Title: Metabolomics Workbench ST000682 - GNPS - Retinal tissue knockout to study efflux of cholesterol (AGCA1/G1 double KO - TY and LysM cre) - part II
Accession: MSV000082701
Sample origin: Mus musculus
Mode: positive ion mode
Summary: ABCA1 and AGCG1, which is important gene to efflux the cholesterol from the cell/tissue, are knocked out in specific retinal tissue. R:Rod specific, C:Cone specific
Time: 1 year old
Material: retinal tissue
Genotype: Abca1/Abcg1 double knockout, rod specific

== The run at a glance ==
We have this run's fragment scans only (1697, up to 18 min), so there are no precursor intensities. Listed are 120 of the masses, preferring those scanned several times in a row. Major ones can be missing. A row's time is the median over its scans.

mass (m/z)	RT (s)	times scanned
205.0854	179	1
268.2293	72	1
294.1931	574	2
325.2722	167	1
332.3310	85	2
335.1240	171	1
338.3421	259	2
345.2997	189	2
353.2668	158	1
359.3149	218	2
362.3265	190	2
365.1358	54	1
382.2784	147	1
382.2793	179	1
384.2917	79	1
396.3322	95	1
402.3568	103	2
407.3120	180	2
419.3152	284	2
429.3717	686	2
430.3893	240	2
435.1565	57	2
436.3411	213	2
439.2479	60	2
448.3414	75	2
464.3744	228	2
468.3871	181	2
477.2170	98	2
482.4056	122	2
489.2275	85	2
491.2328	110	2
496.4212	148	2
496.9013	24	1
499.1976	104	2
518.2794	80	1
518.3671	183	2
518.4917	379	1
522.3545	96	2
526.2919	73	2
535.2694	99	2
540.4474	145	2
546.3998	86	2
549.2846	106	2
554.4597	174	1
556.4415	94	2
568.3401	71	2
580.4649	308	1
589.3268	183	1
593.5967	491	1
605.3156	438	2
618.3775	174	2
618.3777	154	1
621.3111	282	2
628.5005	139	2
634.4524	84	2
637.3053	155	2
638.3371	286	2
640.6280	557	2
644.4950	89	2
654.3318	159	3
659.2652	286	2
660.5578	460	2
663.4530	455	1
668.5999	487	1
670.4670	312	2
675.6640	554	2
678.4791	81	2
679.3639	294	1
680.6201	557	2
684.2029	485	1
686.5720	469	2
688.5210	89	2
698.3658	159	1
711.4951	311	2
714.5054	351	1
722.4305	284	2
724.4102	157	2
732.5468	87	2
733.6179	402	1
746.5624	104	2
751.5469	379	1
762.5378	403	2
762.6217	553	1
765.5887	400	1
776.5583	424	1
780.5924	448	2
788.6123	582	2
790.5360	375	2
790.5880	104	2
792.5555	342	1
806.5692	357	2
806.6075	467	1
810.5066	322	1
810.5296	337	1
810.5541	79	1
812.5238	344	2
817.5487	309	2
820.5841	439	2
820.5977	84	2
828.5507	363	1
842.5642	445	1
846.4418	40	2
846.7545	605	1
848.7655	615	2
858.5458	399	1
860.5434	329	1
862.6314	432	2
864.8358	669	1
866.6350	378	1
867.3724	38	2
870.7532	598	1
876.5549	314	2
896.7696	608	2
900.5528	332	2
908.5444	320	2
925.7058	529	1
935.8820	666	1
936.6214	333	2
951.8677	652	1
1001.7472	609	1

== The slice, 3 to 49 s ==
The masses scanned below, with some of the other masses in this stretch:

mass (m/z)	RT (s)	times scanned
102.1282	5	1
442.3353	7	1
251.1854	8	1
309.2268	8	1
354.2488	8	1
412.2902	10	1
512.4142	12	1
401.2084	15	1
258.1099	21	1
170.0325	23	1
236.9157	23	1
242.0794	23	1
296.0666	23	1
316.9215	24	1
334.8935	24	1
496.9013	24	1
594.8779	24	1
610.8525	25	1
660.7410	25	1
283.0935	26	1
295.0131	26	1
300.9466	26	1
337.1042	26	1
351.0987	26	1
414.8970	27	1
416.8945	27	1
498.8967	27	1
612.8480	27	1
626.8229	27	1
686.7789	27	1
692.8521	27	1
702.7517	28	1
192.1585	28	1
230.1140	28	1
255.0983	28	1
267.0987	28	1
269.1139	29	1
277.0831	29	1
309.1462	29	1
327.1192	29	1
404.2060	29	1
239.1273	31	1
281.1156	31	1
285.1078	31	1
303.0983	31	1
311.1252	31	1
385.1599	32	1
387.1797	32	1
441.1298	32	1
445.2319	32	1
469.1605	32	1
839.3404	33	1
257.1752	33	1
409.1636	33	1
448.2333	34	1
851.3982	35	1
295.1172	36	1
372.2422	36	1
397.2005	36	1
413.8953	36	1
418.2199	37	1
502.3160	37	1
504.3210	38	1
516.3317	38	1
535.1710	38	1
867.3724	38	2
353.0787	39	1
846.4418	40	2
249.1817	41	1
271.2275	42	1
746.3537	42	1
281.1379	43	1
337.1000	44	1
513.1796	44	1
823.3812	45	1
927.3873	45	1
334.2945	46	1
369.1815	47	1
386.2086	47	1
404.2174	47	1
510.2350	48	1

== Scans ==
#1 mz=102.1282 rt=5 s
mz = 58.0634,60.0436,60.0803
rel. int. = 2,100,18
Likely formula C6H15N ([M+H]+, ion C6H16N+). Some main peaks are unassigned, so the spectrum may be mixed.

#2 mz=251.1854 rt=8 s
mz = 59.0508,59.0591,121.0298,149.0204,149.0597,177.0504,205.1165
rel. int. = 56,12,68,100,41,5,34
Tentative composition C12H27O5+. This spectrum alone may not be enough to confirm it. Some main peaks are unassigned, so the spectrum may be mixed.

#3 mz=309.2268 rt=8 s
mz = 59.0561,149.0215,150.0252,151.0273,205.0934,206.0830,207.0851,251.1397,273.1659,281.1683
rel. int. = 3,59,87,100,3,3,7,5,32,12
Tentative composition C15H33O6+. This spectrum alone may not be enough to confirm it. Some main peaks are unassigned, so the spectrum may be mixed.

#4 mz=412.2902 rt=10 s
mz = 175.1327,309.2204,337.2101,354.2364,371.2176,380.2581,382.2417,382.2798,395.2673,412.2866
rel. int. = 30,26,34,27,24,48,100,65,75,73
Precursor loses CH2O to 382.2798.

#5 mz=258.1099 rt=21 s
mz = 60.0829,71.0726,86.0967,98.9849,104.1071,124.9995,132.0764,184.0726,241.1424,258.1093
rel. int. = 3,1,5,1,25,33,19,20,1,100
[M+H]+, C8H20NO6P, C[N+](C)(C)CCOP(=O)([O-])OCC(O)CO, Glycero-3-phosphocholine [level 2].
Peak assignments:
258.1093 C8H21NO6P+ (precursor)
184.0726 C5H15NO4P+ phosphocholine head group
124.9995 C2H6O4P+
104.1071 C5H14NO+ choline
98.9849 H4O4P+
86.0967 C5H12N+

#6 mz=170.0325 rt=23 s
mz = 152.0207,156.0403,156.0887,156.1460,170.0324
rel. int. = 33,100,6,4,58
Tentative composition C4H9KN3O2+. Another ion of the same compound would help confirm this.

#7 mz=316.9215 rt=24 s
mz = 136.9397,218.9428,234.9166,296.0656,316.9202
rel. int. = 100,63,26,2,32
Reads as salt cluster ion (C4H9O8PNaK2+). Estimated probability 0.97.

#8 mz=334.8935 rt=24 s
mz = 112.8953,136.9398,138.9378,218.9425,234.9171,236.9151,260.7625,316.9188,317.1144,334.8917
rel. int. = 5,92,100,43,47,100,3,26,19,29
Likely inorganic or metal-containing ion. Estimated probability 0.80.

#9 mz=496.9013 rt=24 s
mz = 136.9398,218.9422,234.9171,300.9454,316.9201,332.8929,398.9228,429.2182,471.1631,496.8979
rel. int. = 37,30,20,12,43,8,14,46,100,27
Likely inorganic or metal-containing ion. Estimated probability 0.80.

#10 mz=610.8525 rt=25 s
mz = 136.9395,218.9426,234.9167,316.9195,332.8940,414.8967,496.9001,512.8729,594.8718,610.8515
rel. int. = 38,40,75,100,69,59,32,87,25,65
Likely inorganic or metal-containing ion. Estimated probability 0.80.

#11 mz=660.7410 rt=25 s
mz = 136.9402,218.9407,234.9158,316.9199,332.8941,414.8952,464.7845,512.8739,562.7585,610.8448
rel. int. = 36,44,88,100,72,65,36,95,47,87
Likely inorganic or metal-containing ion. Estimated probability 0.80.

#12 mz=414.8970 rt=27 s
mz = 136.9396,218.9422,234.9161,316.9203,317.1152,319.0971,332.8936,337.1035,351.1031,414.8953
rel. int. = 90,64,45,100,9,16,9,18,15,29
Likely inorganic or metal-containing ion. Estimated probability 0.80.

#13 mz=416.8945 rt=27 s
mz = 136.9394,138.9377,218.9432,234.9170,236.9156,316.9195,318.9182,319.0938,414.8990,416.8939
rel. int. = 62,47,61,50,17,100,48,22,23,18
Likely inorganic or metal-containing ion. Estimated probability 0.80.

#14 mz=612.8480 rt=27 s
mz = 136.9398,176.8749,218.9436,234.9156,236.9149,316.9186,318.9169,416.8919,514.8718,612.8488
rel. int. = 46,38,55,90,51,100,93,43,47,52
Likely inorganic or metal-containing ion. Estimated probability 0.80.

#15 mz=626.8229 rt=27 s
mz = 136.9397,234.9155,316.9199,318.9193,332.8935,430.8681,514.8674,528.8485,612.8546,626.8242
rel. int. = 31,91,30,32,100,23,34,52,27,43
Likely inorganic or metal-containing ion. A better scan would help confirm this. Estimated probability 0.78.

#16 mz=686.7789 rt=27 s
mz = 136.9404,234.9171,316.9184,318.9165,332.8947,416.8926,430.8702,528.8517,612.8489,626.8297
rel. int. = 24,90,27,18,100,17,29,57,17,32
Likely inorganic or metal-containing ion. Estimated probability 0.65.

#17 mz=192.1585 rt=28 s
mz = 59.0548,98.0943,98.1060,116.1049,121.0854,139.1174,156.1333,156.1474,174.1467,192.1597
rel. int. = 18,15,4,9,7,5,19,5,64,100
Tentative composition C9H22NO3+. This spectrum alone may not be enough to confirm it.

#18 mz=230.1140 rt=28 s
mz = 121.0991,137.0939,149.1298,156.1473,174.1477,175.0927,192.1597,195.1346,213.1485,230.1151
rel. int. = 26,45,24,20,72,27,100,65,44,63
No annotation.

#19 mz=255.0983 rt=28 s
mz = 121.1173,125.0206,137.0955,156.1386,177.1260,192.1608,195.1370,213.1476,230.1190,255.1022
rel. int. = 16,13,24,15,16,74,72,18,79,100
Not annotated.

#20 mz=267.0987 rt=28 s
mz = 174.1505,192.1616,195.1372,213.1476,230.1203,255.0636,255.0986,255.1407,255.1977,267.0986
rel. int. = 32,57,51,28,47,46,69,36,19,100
Not annotated.

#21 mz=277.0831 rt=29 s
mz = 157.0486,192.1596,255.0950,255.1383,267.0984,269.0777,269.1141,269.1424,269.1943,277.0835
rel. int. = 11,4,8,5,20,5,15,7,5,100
Unknown.

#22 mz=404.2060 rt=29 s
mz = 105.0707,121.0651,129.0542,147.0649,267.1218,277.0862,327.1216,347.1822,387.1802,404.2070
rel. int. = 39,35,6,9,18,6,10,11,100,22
Likely formula C22H26O6 ([M+NH4]+, ion C22H30NO6+). Estimated probability 0.98.
Peak assignments:
404.2070 C22H30NO6+ (precursor)
387.1802 C22H27O6+ loss of NH3
327.1216 C19H19O5+
267.1218 C14H19O5+
147.0649 C6H11O4+
129.0542 C6H9O3+
121.0651 C8H9O+
105.0707 C8H9+
Ranked candidates for C22H26O6 [M+NH4]+:
Cc1ccc(C2OC3COC(c4ccc(C)cc4)OC3C(C(O)CO)O2)cc1 0.47
Cc1cccc(C2OC3COC(c4cccc(C)c4)OC3C(C(O)CO)O2)c1 0.06
Cc1ccccc1C1OC2COC(c3ccccc3C)OC2C(C(O)CO)O1 0.05
Cc1ccc(C2OCC(C3OC(c4ccc(C)cc4)OC3C(O)CO)O2)cc1 0.04
something else 0.38

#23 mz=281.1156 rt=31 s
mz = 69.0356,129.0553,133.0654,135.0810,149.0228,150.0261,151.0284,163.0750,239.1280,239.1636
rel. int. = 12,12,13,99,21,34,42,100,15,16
Fragments with one fitting formula: 135.0810 C9H11O+, 129.0553 C6H9O3+.

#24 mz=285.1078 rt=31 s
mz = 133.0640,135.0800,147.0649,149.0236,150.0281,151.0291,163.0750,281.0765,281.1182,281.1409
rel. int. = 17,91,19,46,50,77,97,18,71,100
No confident match or formula.

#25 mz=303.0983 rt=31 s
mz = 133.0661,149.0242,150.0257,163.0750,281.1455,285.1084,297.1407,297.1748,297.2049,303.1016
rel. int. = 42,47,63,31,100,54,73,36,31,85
No confident match or formula.

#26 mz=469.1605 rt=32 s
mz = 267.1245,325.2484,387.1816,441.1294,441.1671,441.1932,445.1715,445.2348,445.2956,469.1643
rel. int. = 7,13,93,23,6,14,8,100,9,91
Tentative composition C24H30KO7+. Another ion of the same compound would help confirm this.

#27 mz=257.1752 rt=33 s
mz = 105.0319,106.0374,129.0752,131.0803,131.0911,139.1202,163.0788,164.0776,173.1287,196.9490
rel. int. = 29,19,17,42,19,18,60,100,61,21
Tentative composition C14H25O4+. This spectrum alone may not be enough to confirm it. Some main peaks are unassigned, so the spectrum may be mixed.

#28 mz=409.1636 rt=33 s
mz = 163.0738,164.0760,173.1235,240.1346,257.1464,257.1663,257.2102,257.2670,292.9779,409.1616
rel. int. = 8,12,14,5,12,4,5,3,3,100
Comes out with scan 22, and the two masses fit one molecule, C22H26O6, as [M+NH4]+ there and [M+Na]+ here. That would make the ion C22H26NaO6+.

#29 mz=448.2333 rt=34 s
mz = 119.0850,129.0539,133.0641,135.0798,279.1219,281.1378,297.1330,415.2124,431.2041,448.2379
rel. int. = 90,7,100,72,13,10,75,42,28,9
Likely formula C24H30O7 ([M+NH4]+, ion C24H34NO7+). Estimated probability 0.90.
Peak assignments:
431.2041 C24H31O7+ loss of NH3
297.1330 C15H21O6+
281.1378 C15H21O5+
279.1219 C15H19O5+
135.0798 C9H11O+
133.0641 C9H9O+
129.0539 C6H9O3+
119.0850 C9H11+

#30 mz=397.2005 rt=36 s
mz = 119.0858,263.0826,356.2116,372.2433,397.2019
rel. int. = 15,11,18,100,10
Tentative composition C24H29O5+. A better scan would help confirm this. Some main peaks are unassigned, so the spectrum may be mixed.

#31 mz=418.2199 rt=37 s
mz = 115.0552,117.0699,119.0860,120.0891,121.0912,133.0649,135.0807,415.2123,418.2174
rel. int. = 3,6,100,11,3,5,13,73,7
Fragments with one fitting formula: 135.0807 C9H11O+, 119.0860 C9H11+, 117.0699 C9H9+.

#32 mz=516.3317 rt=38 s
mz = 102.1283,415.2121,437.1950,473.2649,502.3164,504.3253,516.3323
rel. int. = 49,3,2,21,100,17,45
Fragments with one fitting formula: 102.1283 C6H16N+. Formula candidates: C30H46NO6+, score 0.31.

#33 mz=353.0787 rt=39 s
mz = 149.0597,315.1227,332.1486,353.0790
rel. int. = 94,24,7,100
Tentative composition C18H18KO5+. Another ion of the same compound would help confirm this. Estimated probability 0.73.
Peak assignments:
353.0790 C18H18KO5+ (precursor)
149.0597 C9H9O2+

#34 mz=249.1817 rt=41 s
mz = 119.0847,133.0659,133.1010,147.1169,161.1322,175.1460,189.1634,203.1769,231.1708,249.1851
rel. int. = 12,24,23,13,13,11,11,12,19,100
Precursor loses H2O to 231.1708, CH2O2 to 203.1769.

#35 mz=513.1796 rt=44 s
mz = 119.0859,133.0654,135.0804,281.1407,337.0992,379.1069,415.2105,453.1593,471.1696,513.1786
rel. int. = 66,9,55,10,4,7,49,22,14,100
Precursor loses C2H2O to 471.1696, C2H4O2 to 453.1593. Fragments with one fitting formula: 119.0859 C9H11+.

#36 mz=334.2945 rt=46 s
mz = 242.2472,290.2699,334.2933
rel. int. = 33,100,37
Ion formula C18H40NO4+; adduct and structure open. Estimated probability 0.90.
Peak assignments:
334.2933 C18H40NO4+ (precursor)
290.2699 C16H36NO3+ loss of C2H4O
242.2472 C15H32NO+ loss of C3H8O3
Ranked candidates for C18H40NO4 [M]+:
CCCCCCCCCCCC[N+](CCO)(CCO)CC(O)O (in silico) 0.10
something else 0.90

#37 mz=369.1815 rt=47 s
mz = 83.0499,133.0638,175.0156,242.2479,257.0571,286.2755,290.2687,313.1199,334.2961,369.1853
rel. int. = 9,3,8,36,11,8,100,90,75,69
Precursor loses C4H8 to 313.1199. Fragments with one fitting formula: 83.0499 C5H7O+.

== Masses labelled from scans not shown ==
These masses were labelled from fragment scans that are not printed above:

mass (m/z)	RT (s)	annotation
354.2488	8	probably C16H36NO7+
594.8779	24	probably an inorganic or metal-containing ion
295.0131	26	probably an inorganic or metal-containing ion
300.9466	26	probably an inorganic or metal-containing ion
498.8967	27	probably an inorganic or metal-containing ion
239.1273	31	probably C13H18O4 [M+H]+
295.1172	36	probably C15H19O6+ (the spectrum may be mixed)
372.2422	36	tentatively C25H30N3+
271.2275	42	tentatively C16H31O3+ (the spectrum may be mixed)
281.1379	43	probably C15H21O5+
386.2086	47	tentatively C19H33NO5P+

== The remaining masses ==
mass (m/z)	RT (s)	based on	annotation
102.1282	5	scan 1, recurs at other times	probably C6H15N [M+H]+ (the spectrum may be mixed) (perhaps background, or a peak's tail)
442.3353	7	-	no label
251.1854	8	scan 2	tentatively C12H27O5+ (the spectrum may be mixed)
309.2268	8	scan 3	tentatively C15H33O6+ (the spectrum may be mixed)
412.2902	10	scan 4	no label
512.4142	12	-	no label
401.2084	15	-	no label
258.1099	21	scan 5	putatively Glycero-3-phosphocholine, C8H20NO6P [M+H]+
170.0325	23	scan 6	tentatively C4H9KN3O2+
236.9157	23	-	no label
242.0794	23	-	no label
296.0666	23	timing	probably [M+K]+ of the molecule that gives 258.1099 (putatively Glycero-3-phosphocholine)
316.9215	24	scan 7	probably a salt cluster ion
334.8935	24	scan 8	probably an inorganic or metal-containing ion
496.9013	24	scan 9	probably an inorganic or metal-containing ion
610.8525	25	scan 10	probably an inorganic or metal-containing ion
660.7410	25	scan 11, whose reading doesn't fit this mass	no label
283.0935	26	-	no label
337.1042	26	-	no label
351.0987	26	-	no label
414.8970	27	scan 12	probably an inorganic or metal-containing ion
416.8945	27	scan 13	probably an inorganic or metal-containing ion
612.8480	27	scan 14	probably an inorganic or metal-containing ion
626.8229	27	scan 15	probably an inorganic or metal-containing ion
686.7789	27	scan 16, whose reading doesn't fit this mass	no label
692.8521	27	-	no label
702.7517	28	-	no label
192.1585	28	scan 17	tentatively C9H22NO3+
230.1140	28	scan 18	no label
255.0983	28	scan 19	no label
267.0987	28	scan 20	no label
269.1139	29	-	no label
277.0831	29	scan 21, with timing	probably [M+K]+ of the molecule that gives 239.1273 (C13H18O4)
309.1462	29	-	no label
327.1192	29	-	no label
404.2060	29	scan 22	probably C22H26O6 [M+NH4]+
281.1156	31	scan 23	no label
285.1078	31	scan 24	no label
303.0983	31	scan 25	no label
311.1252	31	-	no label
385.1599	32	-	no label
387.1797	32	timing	probably [M+H]+ of the molecule that gives 404.2060 (C22H26O6)
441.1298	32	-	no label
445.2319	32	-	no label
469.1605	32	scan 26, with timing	probably [M+K]+ of the molecule that gives 448.2333 (C24H30O7)
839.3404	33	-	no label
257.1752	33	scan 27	tentatively C14H25O4+ (the spectrum may be mixed)
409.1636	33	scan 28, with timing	probably [M+Na]+ of the molecule that gives 404.2060 (C22H26O6)
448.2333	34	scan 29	probably C24H30O7 [M+NH4]+
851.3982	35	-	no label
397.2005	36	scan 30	tentatively C24H29O5+ (the spectrum may be mixed)
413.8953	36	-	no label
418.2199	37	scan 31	no label
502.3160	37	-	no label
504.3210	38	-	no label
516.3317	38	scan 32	no label
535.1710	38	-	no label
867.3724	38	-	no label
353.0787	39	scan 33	tentatively C18H18KO5+
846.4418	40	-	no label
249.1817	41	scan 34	no label
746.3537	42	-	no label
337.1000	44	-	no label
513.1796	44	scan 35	no label
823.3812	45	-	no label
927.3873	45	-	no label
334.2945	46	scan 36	C18H40NO4+
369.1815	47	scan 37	no label
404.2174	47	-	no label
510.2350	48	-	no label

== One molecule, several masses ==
- At 21 s, 2 masses probably come from one molecule, putatively Glycero-3-phosphocholine (C8H20NO6P): 258.1099 [M+H]+ and 296.0666 [M+K]+.
- At 29 s, 3 masses probably come from one molecule, C22H26O6: 404.2060 [M+NH4]+, 387.1797 [M+H]+ and 409.1636 [M+Na]+.
- At 31 s, 2 masses probably come from one molecule, C13H18O4: 239.1273 [M+H]+ and 277.0831 [M+K]+.
- At 34 s, 2 masses probably come from one molecule, C24H30O7: 448.2333 [M+NH4]+ and 469.1605 [M+K]+.